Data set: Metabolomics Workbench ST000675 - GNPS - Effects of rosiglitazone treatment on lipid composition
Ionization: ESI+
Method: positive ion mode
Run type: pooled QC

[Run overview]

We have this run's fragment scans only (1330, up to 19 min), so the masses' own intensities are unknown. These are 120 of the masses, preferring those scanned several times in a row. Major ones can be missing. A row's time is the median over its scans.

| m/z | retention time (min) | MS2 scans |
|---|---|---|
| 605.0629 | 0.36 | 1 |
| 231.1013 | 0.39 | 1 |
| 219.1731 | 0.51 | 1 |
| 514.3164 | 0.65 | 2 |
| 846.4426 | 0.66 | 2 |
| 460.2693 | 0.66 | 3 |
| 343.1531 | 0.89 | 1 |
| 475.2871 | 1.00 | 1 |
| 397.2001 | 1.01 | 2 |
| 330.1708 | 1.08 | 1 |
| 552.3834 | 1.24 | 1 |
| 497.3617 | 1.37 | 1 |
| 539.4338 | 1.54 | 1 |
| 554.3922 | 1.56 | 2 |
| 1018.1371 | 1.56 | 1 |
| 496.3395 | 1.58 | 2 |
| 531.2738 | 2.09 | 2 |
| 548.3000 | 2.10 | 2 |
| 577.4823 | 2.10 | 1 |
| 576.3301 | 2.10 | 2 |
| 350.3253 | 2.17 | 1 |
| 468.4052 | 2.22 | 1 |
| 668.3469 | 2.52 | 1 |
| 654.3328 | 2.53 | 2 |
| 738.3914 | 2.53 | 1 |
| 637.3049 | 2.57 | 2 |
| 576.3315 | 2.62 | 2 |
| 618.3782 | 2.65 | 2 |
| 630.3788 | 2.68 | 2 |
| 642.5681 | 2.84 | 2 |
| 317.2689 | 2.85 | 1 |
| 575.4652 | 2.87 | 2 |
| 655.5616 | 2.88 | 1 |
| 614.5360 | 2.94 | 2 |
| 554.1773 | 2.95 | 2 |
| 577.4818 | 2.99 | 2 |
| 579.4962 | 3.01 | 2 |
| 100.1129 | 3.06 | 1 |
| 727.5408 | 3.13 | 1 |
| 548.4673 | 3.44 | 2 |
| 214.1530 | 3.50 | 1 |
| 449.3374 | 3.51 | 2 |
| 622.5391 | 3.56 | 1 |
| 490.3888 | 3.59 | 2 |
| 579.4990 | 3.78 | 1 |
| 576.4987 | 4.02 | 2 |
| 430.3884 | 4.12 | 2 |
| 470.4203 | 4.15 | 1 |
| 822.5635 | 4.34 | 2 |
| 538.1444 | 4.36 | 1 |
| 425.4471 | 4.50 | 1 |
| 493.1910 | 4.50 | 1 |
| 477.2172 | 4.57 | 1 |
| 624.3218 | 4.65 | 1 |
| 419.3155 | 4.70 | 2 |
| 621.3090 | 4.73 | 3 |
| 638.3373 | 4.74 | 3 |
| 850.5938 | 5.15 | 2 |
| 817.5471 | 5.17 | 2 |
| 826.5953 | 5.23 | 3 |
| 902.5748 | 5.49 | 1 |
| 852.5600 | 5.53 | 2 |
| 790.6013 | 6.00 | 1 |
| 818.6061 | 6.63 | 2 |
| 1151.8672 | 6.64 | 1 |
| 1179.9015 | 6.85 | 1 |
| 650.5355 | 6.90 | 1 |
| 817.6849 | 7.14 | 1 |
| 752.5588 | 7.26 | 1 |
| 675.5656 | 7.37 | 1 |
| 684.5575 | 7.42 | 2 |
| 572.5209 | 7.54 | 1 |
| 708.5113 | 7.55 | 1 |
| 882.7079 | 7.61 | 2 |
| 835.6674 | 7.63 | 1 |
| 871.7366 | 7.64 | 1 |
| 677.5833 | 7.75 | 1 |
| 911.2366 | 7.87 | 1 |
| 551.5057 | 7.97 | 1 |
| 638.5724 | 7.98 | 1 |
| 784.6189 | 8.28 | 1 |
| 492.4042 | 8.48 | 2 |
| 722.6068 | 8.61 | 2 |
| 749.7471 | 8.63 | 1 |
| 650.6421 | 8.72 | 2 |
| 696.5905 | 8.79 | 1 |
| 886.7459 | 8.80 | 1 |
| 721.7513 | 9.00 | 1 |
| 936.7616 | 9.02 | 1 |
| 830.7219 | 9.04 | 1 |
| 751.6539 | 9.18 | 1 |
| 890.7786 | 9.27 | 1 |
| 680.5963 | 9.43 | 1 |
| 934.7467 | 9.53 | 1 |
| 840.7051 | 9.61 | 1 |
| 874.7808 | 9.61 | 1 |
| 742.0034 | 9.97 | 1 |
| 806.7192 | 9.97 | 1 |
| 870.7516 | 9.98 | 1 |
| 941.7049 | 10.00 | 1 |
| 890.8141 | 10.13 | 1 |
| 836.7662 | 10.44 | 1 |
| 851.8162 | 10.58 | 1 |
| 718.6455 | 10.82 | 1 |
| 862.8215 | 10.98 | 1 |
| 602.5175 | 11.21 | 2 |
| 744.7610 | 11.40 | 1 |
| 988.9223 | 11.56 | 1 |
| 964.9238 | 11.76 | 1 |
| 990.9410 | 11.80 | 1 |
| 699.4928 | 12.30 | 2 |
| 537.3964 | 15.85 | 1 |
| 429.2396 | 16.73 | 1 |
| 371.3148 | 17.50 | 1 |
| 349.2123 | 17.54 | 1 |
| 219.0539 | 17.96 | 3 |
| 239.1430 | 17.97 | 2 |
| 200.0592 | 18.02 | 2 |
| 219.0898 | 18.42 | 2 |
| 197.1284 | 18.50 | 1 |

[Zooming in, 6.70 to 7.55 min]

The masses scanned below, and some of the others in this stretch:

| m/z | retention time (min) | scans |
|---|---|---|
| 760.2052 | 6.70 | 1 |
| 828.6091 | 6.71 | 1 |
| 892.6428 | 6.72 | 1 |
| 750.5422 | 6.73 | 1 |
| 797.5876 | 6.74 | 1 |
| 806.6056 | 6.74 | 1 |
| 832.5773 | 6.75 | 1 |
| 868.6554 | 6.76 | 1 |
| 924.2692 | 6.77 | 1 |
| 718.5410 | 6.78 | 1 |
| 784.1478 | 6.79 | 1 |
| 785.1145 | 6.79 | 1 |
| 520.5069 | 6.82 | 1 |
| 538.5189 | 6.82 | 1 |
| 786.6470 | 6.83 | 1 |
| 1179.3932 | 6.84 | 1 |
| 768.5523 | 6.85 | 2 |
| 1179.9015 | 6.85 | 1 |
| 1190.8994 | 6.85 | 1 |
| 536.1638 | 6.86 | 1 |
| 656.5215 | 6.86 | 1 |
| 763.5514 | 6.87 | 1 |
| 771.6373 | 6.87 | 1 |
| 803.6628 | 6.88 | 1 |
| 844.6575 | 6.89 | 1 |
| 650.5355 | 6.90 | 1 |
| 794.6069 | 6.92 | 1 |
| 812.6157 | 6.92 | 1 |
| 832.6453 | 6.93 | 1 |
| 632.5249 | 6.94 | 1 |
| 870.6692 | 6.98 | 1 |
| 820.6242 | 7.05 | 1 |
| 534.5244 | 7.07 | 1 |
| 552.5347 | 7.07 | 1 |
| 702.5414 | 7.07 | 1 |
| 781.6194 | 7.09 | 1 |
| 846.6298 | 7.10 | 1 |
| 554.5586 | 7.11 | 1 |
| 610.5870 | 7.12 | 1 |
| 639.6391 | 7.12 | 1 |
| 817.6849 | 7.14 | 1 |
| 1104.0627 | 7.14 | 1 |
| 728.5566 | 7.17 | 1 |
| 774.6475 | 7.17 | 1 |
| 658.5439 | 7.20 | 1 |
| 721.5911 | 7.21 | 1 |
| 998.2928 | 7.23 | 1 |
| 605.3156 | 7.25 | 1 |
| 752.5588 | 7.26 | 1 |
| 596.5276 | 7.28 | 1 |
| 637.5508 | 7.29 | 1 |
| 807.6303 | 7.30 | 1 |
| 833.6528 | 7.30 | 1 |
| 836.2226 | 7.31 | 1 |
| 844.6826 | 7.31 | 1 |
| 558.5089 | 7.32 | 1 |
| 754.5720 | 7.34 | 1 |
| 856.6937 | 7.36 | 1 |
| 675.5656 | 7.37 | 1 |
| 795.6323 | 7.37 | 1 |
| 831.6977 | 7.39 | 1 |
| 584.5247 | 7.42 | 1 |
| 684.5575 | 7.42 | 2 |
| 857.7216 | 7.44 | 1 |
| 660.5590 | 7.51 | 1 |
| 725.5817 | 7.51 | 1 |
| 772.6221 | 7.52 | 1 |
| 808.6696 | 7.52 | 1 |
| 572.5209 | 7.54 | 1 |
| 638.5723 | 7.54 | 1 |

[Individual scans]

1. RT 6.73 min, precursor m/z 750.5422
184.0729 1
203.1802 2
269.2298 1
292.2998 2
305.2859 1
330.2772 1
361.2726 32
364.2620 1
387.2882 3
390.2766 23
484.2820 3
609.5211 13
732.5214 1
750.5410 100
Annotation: Ion C43H77NO7P+, likely [M+H]+ of C43H76NO7P; structure open. Class: Glycerophospholipids.

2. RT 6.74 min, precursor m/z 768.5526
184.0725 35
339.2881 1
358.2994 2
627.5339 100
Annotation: Ion formula C43H79NO8P+; adduct and structure open. Class: Glycerophospholipids.

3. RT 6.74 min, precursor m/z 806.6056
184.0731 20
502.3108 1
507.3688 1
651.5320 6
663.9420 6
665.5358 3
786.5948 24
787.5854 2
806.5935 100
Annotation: Precursor ion composition C47H85NO7P+; no structure assigned.

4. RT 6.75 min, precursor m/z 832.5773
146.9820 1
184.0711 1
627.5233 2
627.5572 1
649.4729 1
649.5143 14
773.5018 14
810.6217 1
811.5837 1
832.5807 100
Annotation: Best ion formula, uncertain: C46H84NNaO8P+. Class: Glycerophospholipids.

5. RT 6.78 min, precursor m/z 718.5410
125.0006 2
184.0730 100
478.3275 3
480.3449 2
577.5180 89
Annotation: Peaks explained: 577.5180 C37H69O4+, 184.0730 C5H15NO4P+. Ion formula C39H77NO8P+; adduct and structure open. Class: Glycerophospholipids.

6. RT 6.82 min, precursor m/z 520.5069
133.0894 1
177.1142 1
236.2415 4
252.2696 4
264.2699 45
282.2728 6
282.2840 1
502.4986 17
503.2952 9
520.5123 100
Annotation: Ion formula C34H66NO2+; adduct and structure open. Class: Sphingolipids.

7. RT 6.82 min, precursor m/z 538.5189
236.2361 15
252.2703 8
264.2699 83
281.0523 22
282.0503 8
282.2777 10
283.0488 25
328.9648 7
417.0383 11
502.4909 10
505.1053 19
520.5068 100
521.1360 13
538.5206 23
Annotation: Cer 18:1;O2/16:0, C34H67NO3, [M+H]+; ceramide by its class-specific fragments.

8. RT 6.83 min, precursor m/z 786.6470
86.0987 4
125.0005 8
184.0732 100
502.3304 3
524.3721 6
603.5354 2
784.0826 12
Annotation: Best ion formula, uncertain: C44H89N3O6P+. Another ion of the same compound would help confirm this.

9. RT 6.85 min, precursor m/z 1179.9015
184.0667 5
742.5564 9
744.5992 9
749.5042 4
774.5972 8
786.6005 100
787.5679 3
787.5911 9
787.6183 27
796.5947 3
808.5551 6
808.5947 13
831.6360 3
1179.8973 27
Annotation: Best ion formula, uncertain: C70H124NaO12+.

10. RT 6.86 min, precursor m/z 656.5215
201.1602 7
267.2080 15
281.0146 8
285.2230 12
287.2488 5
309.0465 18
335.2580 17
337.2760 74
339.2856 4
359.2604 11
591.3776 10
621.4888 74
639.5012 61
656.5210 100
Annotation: Lipid: DG 18:2_20:5 (C41H66O5, [M+NH4]+).

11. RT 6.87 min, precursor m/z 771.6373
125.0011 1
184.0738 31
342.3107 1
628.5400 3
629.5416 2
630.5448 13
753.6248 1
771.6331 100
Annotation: Lipid: SM 39:2;O2 (C44H87N2O6P, [M+H]+).

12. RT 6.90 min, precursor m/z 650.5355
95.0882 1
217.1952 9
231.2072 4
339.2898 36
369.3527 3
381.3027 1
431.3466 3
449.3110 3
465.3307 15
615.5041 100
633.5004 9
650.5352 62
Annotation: Best ion formula, uncertain: C39H72NO6+. Another ion of the same compound would help confirm this.

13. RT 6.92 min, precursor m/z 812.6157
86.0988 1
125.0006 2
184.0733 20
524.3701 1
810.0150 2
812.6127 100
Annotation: Level 3: PC 38:3 | C46H86NO8P | [M+H]+.

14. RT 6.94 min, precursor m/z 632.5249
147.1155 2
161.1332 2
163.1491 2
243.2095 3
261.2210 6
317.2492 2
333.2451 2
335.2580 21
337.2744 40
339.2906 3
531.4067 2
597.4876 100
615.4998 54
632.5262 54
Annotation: Level 3: DG 18:2_18:3 | C39H66O5 | [M+NH4]+.

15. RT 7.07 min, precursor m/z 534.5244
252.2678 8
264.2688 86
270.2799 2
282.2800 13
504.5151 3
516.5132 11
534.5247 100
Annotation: Ion formula C35H68NO2+; adduct and structure open. Class: Sphingolipids.

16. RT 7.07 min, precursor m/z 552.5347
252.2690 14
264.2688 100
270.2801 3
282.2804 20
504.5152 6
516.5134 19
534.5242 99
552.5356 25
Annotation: Assigned product ions: 534.5242 C35H68NO2+, 516.5134 C35H66NO+, 282.2804 C18H36NO+, 264.2688 C18H34N+. The fragments point to ceramide: Cer 18:1;O2/17:0, C35H69NO3, [M+H]+.

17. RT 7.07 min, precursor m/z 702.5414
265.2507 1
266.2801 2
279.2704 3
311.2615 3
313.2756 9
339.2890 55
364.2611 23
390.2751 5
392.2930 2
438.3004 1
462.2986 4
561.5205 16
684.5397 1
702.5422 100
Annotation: Assigned product ions: 364.2611 C18H39NO4P+, 339.2890 C21H39O3+, 313.2756 C19H37O3+. Ion C39H77NO7P+, likely [M+H]+ of C39H76NO7P; structure open. Class: Glycerophospholipids.

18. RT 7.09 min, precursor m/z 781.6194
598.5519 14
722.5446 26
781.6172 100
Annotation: Ion C43H87N2NaO6P+, likely [M+Na]+ of C43H87N2O6P; structure open. Class: Sphingolipids.

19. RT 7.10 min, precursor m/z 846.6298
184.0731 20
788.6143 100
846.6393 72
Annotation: Ion C50H89NO7P+, likely [M+H]+ of C50H88NO7P; structure open.

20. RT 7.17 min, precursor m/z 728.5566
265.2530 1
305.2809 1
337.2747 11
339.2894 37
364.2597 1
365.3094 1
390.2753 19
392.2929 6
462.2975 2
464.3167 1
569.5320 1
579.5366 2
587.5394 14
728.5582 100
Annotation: Fragments: 587.5394 C39H71O3+, 390.2753 C20H41NO4P+, 339.2894 C21H39O3+. Ion C41H79NO7P+, likely [M+H]+ of C41H78NO7P; structure open. Class: Glycerophospholipids.

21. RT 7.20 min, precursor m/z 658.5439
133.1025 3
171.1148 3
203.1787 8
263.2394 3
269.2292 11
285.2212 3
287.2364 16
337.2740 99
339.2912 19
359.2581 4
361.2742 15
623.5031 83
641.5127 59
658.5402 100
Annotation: Losses: H3N (ammonia) to 641.5127. [M+NH4]+ of C41H68O5. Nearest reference: DG 18:2_20:4; the fit is partial. Compound class: diacylglycerol.

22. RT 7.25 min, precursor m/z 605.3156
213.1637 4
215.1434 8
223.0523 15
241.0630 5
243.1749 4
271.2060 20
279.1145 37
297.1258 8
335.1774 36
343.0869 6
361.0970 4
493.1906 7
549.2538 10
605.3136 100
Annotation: Fragments: 279.1145 C15H20O3P+, 271.2060 C19H27O+, 223.0523 C11H12O3P+. [M+H]+ of C33H50O6P2. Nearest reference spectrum Bis (2,4-di-tert-butylphenyl) pentaerythritol diphosphite, CC(C)(C)c1ccc(OP2OCC3(CO2)COP(Oc2ccc(C(C)(C)C)cc2C(C)(C)C)OC3)c(C(C)(C)C)c1; the fit is partial, so an isomer is as likely.

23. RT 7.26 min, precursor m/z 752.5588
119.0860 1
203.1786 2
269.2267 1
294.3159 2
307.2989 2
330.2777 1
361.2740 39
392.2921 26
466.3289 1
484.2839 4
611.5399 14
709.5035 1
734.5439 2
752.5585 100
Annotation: Fragments: 611.5399 C41H71O3+, 484.2839 C25H43NO6P+, 392.2921 C20H43NO4P+, 361.2740 C23H37O3+. Lipid PE O-38:5 (C43H78NO7P, [M+H]+); chains and positions are not fixed.

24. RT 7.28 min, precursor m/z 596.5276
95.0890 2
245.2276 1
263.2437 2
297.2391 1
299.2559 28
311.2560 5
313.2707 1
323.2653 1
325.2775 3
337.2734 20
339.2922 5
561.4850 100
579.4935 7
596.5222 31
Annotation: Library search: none. Tentative formulas, best first: C36H70NO5+ 0.14.

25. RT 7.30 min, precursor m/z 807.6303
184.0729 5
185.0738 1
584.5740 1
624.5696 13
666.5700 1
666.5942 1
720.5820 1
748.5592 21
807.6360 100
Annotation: Lipid SM 40:2;O2 (C45H89N2O6P, [M+Na]+); chains and positions are not fixed.

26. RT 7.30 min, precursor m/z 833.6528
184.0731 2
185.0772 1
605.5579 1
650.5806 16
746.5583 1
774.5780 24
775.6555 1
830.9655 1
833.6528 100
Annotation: Lipid SM 42:3;O2 (C47H91N2O6P, [M+Na]+); chains and positions are not fixed.

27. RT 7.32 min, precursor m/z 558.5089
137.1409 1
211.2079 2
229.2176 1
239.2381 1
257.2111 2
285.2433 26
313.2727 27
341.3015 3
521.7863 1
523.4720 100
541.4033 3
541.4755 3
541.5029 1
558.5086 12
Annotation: diacylglycerol; DG 14:0_16:0; C33H64O5; [M+NH4]+.

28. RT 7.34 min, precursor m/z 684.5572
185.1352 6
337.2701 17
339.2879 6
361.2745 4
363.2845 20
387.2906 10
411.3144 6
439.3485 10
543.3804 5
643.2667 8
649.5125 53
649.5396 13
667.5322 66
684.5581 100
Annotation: Best ion formula, uncertain: C43H74NO5+. A better scan would help confirm this.

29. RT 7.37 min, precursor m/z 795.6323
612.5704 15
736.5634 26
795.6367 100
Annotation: Ion C44H89N2NaO6P+, likely [M+Na]+ of C44H89N2O6P; structure open. Class: Sphingolipids.

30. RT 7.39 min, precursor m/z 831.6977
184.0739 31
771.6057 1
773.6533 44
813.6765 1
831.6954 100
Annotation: Best ion formula, uncertain: C47H96N2O7P+. A better scan would help confirm this.

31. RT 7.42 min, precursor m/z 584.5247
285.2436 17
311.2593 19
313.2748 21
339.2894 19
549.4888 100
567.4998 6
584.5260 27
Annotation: Assigned ions: 549.4888 C35H65O4+, 339.2894 C21H39O3+, 313.2748 C19H37O3+. Level 3: DG 32:1 | C35H66O5 | [M+NH4]+.

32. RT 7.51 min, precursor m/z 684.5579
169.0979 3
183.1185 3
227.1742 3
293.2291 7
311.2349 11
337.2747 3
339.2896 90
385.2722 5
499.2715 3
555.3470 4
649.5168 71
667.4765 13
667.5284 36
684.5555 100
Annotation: The fragments point to diacylglycerol: DG 18:1_22:6, C43H70O5, [M+NH4]+.

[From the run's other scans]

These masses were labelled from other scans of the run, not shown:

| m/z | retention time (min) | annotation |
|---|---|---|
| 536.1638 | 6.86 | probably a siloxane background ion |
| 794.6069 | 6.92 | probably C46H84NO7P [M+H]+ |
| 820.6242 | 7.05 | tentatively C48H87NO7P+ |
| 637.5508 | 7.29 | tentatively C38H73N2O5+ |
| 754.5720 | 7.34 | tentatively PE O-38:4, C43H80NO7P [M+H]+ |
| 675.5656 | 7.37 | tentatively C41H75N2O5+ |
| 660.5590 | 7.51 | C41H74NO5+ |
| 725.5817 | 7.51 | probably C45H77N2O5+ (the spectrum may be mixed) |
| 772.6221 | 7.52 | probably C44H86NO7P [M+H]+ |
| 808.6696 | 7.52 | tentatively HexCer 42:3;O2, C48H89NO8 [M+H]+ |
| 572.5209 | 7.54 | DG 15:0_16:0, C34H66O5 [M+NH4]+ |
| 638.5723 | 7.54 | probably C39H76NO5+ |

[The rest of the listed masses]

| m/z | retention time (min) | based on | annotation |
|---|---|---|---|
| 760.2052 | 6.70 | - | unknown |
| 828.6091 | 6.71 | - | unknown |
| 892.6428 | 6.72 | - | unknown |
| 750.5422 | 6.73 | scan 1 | probably C43H76NO7P [M+H]+ |
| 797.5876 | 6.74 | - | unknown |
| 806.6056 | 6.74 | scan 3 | C47H85NO7P+ |
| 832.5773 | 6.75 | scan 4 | tentatively C46H84NNaO8P+ |
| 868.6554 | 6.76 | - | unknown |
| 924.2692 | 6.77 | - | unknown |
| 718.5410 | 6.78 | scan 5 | C39H77NO8P+ |
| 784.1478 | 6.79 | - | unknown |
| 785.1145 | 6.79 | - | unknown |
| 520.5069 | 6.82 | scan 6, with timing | probably [M+H-H2O]+ of the molecule that gives 538.5189 (Cer 18:1;O2/16:0) |
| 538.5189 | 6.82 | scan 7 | Cer 18:1;O2/16:0, C34H67NO3 [M+H]+ |
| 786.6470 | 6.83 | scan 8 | tentatively C44H89N3O6P+ |
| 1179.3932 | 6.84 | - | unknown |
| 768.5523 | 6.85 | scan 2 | C43H79NO8P+ |
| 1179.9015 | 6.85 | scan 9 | tentatively C70H124NaO12+ |
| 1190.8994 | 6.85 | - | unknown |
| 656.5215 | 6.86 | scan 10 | DG 18:2_20:5, C41H66O5 [M+NH4]+ |
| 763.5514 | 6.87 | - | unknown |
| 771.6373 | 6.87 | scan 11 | SM 39:2;O2, C44H87N2O6P [M+H]+ |
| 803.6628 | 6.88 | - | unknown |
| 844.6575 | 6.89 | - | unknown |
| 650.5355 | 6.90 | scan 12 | tentatively C39H72NO6+ |
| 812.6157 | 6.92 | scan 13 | PC 38:3, C46H86NO8P [M+H]+ |
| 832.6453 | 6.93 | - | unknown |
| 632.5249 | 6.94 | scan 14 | DG 18:2_18:3, C39H66O5 [M+NH4]+ |
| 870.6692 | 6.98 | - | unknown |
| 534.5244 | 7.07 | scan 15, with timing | probably [M+H-H2O]+ of the molecule that gives 552.5347 (Cer 18:1;O2/17:0) |
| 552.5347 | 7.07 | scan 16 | Cer 18:1;O2/17:0, C35H69NO3 [M+H]+ |
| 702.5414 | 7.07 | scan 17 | probably C39H76NO7P [M+H]+ |
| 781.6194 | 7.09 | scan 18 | probably C43H87N2O6P [M+Na]+ |
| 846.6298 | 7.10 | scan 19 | probably C50H88NO7P [M+H]+ |
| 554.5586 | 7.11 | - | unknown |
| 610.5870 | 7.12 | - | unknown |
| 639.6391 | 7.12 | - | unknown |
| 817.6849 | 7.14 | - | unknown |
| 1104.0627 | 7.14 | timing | probably [2M+H]+ of the molecule that gives 552.5347 (Cer 18:1;O2/17:0) |
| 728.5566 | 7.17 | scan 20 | probably C41H78NO7P [M+H]+ |
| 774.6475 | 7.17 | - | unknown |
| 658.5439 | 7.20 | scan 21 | tentatively DG 18:2_20:4 or an isomer, C41H68O5 [M+NH4]+ |
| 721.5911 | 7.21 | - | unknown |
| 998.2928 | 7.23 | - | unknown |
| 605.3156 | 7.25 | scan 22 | tentatively Bis (2,4-di-tert-butylphenyl) pentaerythritol diphosphite or an isomer, C33H50O6P2 [M+H]+, usually a lab contaminant |
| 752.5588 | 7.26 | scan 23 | PE O-38:5, C43H78NO7P [M+H]+ |
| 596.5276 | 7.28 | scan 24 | unknown |
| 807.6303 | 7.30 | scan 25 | SM 40:2;O2, C45H89N2O6P [M+Na]+ |
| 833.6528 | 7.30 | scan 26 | SM 42:3;O2, C47H91N2O6P [M+Na]+ |
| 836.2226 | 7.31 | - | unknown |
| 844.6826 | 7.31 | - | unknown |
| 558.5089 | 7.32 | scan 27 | DG 14:0_16:0, C33H64O5 [M+NH4]+ |
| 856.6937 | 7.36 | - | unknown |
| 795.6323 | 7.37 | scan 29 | probably C44H89N2O6P [M+Na]+ |
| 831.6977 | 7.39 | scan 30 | tentatively C47H96N2O7P+ |
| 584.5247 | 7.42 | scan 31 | DG 32:1, C35H66O5 [M+NH4]+ |
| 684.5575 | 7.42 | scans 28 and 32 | DG 18:1_22:6, C43H70O5 [M+NH4]+ |
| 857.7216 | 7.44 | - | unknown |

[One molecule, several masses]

- At 6.82 min, 2 masses probably come from one molecule, Cer 18:1;O2/16:0 (C34H67NO3): 538.5189 [M+H]+ and 520.5069 [M+H-H2O]+.
- At 7.07 min, 3 masses probably come from one molecule, Cer 18:1;O2/17:0 (C35H69NO3): 552.5347 [M+H]+, 534.5244 [M+H-H2O]+ and 1104.0627 [2M+H]+.